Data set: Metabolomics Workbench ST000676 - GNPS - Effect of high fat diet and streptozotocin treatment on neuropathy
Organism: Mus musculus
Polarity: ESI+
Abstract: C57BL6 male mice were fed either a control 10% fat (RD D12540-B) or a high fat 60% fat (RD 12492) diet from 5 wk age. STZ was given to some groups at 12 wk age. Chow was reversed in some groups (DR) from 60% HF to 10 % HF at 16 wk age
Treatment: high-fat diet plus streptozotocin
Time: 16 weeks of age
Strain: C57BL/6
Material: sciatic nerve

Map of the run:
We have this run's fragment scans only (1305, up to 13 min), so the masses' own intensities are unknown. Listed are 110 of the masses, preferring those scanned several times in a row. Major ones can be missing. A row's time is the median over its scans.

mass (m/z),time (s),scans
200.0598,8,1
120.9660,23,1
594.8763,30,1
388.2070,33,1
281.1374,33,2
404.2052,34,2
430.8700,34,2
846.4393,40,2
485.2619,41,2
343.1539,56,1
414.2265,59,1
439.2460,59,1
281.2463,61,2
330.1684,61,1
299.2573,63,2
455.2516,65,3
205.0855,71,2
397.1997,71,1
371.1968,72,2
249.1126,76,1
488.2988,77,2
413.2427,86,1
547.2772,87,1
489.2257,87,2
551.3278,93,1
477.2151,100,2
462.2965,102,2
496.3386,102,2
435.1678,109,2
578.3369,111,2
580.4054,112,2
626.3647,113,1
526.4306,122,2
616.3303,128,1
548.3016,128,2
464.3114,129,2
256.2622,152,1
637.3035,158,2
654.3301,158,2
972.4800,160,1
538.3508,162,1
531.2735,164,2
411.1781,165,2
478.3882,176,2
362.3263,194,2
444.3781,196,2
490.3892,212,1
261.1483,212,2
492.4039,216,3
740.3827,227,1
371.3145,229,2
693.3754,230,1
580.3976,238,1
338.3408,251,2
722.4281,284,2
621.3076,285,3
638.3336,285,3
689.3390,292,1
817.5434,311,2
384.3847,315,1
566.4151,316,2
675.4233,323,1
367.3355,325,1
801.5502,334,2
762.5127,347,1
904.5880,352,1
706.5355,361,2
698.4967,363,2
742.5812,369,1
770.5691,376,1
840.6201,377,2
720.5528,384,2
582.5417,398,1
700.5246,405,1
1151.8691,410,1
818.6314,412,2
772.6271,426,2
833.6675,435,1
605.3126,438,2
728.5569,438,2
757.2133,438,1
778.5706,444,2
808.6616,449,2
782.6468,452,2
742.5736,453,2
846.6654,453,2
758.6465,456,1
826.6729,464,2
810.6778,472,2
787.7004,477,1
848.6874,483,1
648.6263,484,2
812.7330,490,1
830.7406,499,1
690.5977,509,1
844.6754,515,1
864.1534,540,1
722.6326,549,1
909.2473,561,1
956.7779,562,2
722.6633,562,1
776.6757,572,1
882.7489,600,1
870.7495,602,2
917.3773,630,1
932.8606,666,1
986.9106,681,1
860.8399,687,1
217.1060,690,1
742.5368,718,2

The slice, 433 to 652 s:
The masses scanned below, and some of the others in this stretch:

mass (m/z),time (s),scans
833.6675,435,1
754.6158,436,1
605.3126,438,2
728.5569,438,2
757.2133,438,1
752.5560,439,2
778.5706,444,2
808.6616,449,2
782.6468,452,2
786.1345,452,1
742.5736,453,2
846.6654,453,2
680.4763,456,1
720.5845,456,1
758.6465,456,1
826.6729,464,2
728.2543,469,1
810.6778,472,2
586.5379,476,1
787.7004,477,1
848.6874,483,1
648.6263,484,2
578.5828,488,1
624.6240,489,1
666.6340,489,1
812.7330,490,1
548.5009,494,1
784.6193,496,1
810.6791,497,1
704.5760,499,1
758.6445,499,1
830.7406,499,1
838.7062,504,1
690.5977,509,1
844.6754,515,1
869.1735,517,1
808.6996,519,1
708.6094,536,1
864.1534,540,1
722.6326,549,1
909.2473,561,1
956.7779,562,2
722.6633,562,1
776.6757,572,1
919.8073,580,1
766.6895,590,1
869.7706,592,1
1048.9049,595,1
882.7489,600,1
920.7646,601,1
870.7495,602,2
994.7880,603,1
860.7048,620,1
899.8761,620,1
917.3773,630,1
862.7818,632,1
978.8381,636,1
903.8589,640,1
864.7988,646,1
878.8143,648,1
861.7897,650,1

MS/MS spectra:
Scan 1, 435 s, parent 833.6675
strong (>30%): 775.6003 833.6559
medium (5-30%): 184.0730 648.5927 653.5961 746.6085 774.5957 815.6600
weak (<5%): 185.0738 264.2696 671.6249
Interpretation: Tentatively the lipid HexCer 44:5;O2 (C50H89NO8, [M+H]+). What was isolated is the M+1 isotope of that ion.

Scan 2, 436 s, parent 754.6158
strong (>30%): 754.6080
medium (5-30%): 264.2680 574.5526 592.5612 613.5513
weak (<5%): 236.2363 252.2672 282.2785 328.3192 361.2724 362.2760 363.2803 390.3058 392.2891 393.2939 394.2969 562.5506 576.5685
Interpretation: The fragments point to hexosylceramide: HexCer 18:1;O2/20:1, C44H83NO8, [M+H]+.
Peak assignments: 236.2363: C16H30N+; 252.2672: C17H34N+; 264.2680: C18H34N+; 282.2785: C18H36NO+; 328.3192: C20H42NO2+; 361.2724: C23H37O3+; 562.5506: C41H70+•; 574.5526: C38H72NO2+; 576.5685: C38H74NO2+; 592.5612: C42H72O+•; 613.5513: C41H73O3+

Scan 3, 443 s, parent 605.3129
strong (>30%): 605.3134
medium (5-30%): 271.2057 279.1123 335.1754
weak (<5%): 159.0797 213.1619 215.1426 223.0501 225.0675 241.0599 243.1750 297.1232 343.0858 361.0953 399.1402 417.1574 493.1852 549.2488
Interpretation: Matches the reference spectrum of Bis (2,4-di-tert-butylphenyl) pentaerythritol diphosphite. Formula C33H50O6P2, ion [M+H]+, structure CC(C)(C)c1ccc(OP2OCC3(CO2)COP(Oc2ccc(C(C)(C)C)cc2C(C)(C)C)OC3)c(C(C)(C)C)c1.
Peak assignments: 159.0797: C11H11O+; 215.1426: C15H19O+; 223.0501: C4H17O6P2+; 243.1750: C17H23O+; 271.2057: C19H27O+; 279.1123: C8H25O6P2+; 605.3134: C33H51O6P2+ precursor

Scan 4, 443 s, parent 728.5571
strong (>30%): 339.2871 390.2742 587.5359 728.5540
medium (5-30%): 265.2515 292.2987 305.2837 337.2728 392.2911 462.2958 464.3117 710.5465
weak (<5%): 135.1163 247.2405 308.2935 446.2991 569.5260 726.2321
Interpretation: C41H79NO7P+; most likely C41H78NO7P as [M+H]+. No structure assigned. Likely class: Glycerophospholipids.
Peak assignments: 265.2515: C18H33O+; 292.2987: C20H38N+; 305.2837: C21H37O+; 308.2935: C20H38NO+; 337.2728: C21H37O3+; 339.2871: C21H39O3+; 390.2742: C20H41NO4P+; 392.2911: C20H43NO4P+; 462.2958: C23H45NO6P+; 464.3117: C23H47NO6P+; 587.5359: C39H71O3+; 710.5465: C41H77NO6P+ (H2O lost); 728.5540: C41H79NO7P+ precursor

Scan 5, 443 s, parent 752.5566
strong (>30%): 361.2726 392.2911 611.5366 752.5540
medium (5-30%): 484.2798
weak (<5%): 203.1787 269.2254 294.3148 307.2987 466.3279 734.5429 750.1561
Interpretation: [M+H]+ of PE O-38:5, C43H78NO7P.
Peak assignments: 203.1787: C15H23+; 269.2254: C20H29+; 294.3148: C20H40N+; 307.2987: C21H39O+; 361.2726: C23H37O3+; 392.2911: C20H43NO4P+; 484.2798: C25H43NO6P+; 611.5366: C41H71O3+; 752.5540: C43H79NO7P+ precursor

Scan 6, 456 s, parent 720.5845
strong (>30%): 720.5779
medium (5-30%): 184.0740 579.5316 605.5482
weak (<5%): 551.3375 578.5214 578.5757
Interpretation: ether phosphatidylcholine; PC O-32:0; C40H82NO7P; [M+H]+. Sum composition; the individual chains are not resolved.
Peak assignments: 184.0740: C5H15NO4P+; 579.5316: C37H71O4+; 605.5482: C39H73O4+

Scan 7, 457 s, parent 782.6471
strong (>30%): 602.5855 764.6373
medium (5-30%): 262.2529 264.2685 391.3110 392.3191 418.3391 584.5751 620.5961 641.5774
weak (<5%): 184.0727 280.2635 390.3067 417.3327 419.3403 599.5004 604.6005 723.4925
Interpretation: C46H88NO8+; most likely C46H87NO8 as [M+H]+. No structure assigned. Likely class: Sphingolipids.
Peak assignments: 262.2529: C18H32N+; 264.2685: C18H34N+; 584.5751: C40H74NO+; 602.5855: C40H76NO2+; 620.5961: C40H78NO3+; 764.6373: C46H86NO7+ (H2O lost)

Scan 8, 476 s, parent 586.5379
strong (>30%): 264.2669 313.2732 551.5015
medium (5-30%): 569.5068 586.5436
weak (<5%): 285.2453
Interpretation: Composition C35H72NO5+; not identified further.
Peak assignments: 264.2669: C18H34N+; 313.2732: C19H37O3+; 551.5015: C35H67O4+ (H2O + NH3 lost); 586.5436: C35H72NO5+ precursor

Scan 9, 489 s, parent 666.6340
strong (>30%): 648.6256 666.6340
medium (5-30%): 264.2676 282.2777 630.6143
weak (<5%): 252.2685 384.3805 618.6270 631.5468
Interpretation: Tentative: Cer 42:1;O3 (C42H83NO4, [M+H]+). Only the total of carbons and double bonds is known.
Peak assignments: 252.2685: C17H34N+; 264.2676: C18H34N+; 282.2777: C18H36NO+; 630.6143: C42H80NO2+ (2 H2O lost); 648.6256: C42H82NO3+ (H2O lost); 666.6340: C42H84NO4+ precursor

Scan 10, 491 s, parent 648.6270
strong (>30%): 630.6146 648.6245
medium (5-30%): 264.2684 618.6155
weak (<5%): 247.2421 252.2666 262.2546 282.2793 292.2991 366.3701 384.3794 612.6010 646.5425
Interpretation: ceramide; Cer 18:1;O2/24:1; C42H81NO3; [M+H]+.
Peak assignments: 264.2684: C18H34N+; 282.2793: C18H36NO+; 618.6155: C41H80NO2+ (CH2O lost); 630.6146: C42H80NO2+ (H2O lost); 648.6245: C42H82NO3+ precursor

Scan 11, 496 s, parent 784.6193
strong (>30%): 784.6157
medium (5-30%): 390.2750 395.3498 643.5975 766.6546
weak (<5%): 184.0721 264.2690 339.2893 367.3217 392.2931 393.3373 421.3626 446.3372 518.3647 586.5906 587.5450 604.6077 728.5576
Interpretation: [M+H]+ of PE O-40:3, C45H86NO7P.
Peak assignments: 264.2690: C18H34N+; 339.2893: C21H39O3+; 367.3217: C23H43O3+; 390.2750: C20H41NO4P+; 393.3373: C25H45O3+; 395.3498: C25H47O3+; 446.3372: C24H49NO4P+; 586.5906: C40H76NO+; 728.5576: C41H79NO7P+ (C4H8 lost); 784.6157: C45H87NO7P+ precursor

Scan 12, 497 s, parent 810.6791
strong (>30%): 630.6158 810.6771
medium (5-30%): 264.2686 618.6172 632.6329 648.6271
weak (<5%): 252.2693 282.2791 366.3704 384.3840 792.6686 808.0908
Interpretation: Level 3: HexCer 18:1;O2/24:1 | C48H91NO8 | [M+H]+.
Peak assignments: 252.2693: C17H34N+; 264.2686: C18H34N+; 282.2791: C18H36NO+; 384.3840: C24H50NO2+; 618.6172: C41H80NO2+; 630.6158: C42H80NO2+; 632.6329: C42H82NO2+; 648.6271: C42H82NO3+; 792.6686: C48H90NO7+ (H2O lost); 810.6771: C48H92NO8+ precursor

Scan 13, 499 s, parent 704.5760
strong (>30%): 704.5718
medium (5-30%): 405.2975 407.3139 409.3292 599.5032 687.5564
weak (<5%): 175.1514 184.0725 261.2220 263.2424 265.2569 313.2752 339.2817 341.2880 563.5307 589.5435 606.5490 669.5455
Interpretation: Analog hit: DG 36:4 | [M+NH4]+ | delta +70.0419 | +C4H6O. (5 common, 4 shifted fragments) So [M+NH4]+ of C43H74O6. Treat the relationship as a lead only.
Peak assignments: 261.2220: C18H29O+; 405.2975: C25H41O4+; 407.3139: C25H43O4+; 409.3292: C25H45O4+; 599.5032: C39H67O4+

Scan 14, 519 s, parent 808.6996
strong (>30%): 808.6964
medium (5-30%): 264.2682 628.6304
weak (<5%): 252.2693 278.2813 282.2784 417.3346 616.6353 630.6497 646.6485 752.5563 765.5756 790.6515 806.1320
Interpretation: C49H94NO7+; most likely C49H95NO8 as [M+H-H2O]+. No structure assigned. Likely class: Sphingolipids.
Peak assignments: 252.2693: C17H34N+; 264.2682: C18H34N+; 282.2784: C18H36NO+; 417.3346: C27H45O3+; 616.6353: C42H82NO+; 646.6485: C43H84NO2+; 808.6964: C49H94NO7+ precursor

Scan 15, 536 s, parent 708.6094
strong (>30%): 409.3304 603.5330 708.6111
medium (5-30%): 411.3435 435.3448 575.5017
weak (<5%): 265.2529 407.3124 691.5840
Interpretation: C43H82NO6+; most likely C43H78O6 as [M+NH4]+. No structure assigned.
Peak assignments: 409.3304: C25H45O4+; 435.3448: C27H47O4+; 575.5017: C37H67O4+; 603.5330: C39H71O4+; 708.6111: C43H82NO6+ precursor

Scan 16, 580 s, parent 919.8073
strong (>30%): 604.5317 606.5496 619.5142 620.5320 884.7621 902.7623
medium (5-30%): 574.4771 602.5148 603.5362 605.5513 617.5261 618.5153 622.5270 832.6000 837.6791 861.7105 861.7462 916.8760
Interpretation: Ion formula probably C61H107O5+.

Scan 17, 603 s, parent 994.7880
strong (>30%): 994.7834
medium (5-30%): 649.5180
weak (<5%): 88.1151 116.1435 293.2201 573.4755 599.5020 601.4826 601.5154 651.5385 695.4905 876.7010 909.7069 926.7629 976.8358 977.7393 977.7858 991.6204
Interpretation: C65H104NO6+; most likely C65H100O6 as [M+NH4]+. No structure assigned. Likely class: Glycerolipids. This scan alone may not settle the call.
Peak assignments: 599.5020: C39H67O4+; 601.4826: C38H65O5+; 601.5154: C39H69O4+; 649.5180: C43H69O4+; 695.4905: C46H65NO4+•; 876.7010: C63H90NO+; 909.7069: C64H93O3+; 926.7629: C61H100NO5+ (C4H4O lost); 994.7834: C65H104NO6+ precursor

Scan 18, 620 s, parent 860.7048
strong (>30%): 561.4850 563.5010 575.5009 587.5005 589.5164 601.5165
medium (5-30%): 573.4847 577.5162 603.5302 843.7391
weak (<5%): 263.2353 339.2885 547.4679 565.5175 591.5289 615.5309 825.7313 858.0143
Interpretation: Ion formula probably C51H99KNO6+. Another ion of the same compound would help confirm this.
Peak assignments: 263.2353: C18H31O+; 561.4850: C36H65O4+; 563.5010: C36H67O4+; 565.5175: C36H69O4+; 575.5009: C37H67O4+; 577.5162: C37H69O4+; 589.5164: C38H69O4+

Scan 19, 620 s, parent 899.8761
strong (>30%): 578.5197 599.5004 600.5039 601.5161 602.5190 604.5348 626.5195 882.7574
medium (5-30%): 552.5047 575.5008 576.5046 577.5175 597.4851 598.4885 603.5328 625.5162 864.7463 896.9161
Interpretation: Ion formula probably C60H115O4+. Some main peaks are unassigned, so the spectrum may be mixed.

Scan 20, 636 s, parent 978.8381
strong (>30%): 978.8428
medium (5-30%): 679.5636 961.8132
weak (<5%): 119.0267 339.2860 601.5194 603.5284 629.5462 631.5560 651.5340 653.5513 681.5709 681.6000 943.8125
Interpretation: Composition C63H112NO6+; not identified further. Likely class: Glycerolipids.
Peak assignments: 601.5194: C39H69O4+; 629.5462: C41H73O4+; 631.5560: C40H73NO4+•; 651.5340: C43H71O4+; 653.5513: C43H73O4+; 679.5636: C45H75O4+; 681.6000: C42H81O6+; 943.8125: C63H107O5+ (H2O + NH3 lost); 978.8428: C63H112NO6+ precursor

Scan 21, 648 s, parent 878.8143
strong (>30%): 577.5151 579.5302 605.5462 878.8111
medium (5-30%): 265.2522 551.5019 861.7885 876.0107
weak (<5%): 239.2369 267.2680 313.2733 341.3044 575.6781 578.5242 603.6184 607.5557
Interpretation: [M+NH4]+ of TG 52:1, C55H104O6 (rule-based lipid annotation).
Peak assignments: 265.2522: C18H33O+; 551.5019: C35H67O4+; 861.7885: C55H105O6+ (NH3 lost); 878.8111: C55H108NO6+ precursor

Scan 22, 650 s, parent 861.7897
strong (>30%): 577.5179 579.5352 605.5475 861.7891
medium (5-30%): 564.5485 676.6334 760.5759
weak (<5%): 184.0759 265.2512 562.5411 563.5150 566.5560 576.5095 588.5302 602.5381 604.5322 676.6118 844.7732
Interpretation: Elutes with scan 21, and the two masses fit one molecule, C55H104O6, as [M+NH4]+ there and [M+H]+ here. So this ion is probably C55H105O6+.
Peak assignments: 265.2512: C18H33O+; 576.5095: C37H68O4+•; 577.5179: C37H69O4+; 579.5352: C37H71O4+; 605.5475: C39H73O4+; 861.7891: C55H105O6+ precursor

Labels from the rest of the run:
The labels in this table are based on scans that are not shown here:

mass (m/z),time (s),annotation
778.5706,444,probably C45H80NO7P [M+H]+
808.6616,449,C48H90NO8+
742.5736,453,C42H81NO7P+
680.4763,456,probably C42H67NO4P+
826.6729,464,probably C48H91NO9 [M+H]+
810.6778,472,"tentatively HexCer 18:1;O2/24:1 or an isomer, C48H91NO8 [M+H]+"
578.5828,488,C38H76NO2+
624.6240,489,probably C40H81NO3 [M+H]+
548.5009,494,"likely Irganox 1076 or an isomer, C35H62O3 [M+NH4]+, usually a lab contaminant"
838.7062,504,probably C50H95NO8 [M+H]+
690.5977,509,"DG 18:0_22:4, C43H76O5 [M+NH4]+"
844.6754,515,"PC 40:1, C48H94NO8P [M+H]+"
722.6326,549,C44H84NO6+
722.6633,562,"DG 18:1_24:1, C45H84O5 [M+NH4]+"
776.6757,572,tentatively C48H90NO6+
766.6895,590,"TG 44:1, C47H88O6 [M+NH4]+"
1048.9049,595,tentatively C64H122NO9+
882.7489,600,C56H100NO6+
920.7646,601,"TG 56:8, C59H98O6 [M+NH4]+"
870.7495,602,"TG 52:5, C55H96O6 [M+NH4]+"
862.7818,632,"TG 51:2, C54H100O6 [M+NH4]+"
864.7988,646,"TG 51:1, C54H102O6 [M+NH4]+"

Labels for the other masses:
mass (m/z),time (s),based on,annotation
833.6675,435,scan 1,perhaps an isotope peak of C50H90NO8+
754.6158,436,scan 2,"HexCer 18:1;O2/20:1, C44H83NO8 [M+H]+"
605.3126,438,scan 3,"putatively Bis (2,4-di-tert-butylphenyl) pentaerythritol diphosphite, C33H50O6P2 [M+H]+, usually a lab contaminant"
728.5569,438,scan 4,probably C41H78NO7P [M+H]+
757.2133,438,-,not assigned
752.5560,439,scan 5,"PE O-38:5, C43H78NO7P [M+H]+"
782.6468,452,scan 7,probably C46H87NO8 [M+H]+
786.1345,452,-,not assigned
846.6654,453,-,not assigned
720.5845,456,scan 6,"PC O-32:0, C40H82NO7P [M+H]+"
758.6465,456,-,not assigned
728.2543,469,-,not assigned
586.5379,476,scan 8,C35H72NO5+
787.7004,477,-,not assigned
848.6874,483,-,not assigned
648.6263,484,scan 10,"Cer 18:1;O2/24:1, C42H81NO3 [M+H]+"
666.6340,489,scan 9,"tentatively Cer 42:1;O3 or an isomer, C42H83NO4 [M+H]+"
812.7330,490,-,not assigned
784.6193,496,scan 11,"PE O-40:3, C45H86NO7P [M+H]+"
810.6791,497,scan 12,"HexCer 18:1;O2/24:1, C48H91NO8 [M+H]+"
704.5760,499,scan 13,probably C43H74O6 [M+NH4]+
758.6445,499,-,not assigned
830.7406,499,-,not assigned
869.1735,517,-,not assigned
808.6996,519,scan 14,probably C49H95NO8 [M+H-H2O]+
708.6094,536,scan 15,probably C43H78O6 [M+NH4]+
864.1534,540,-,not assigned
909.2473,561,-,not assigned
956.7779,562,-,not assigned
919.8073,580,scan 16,tentatively C61H107O5+
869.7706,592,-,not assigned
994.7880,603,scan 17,probably C65H100O6 [M+NH4]+
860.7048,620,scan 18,tentatively C51H99KNO6+
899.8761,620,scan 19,tentatively C60H115O4+ (the spectrum may be mixed)
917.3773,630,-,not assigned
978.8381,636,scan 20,C63H112NO6+
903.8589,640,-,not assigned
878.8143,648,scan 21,"TG 52:1, C55H104O6 [M+NH4]+"
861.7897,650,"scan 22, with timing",probably [M+H]+ of the molecule that gives 878.8143 (TG 52:1)

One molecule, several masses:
- At 648 s, 2 masses probably come from one molecule, TG 52:1 (C55H104O6): 878.8143 [M+NH4]+ and 861.7897 [M+H]+.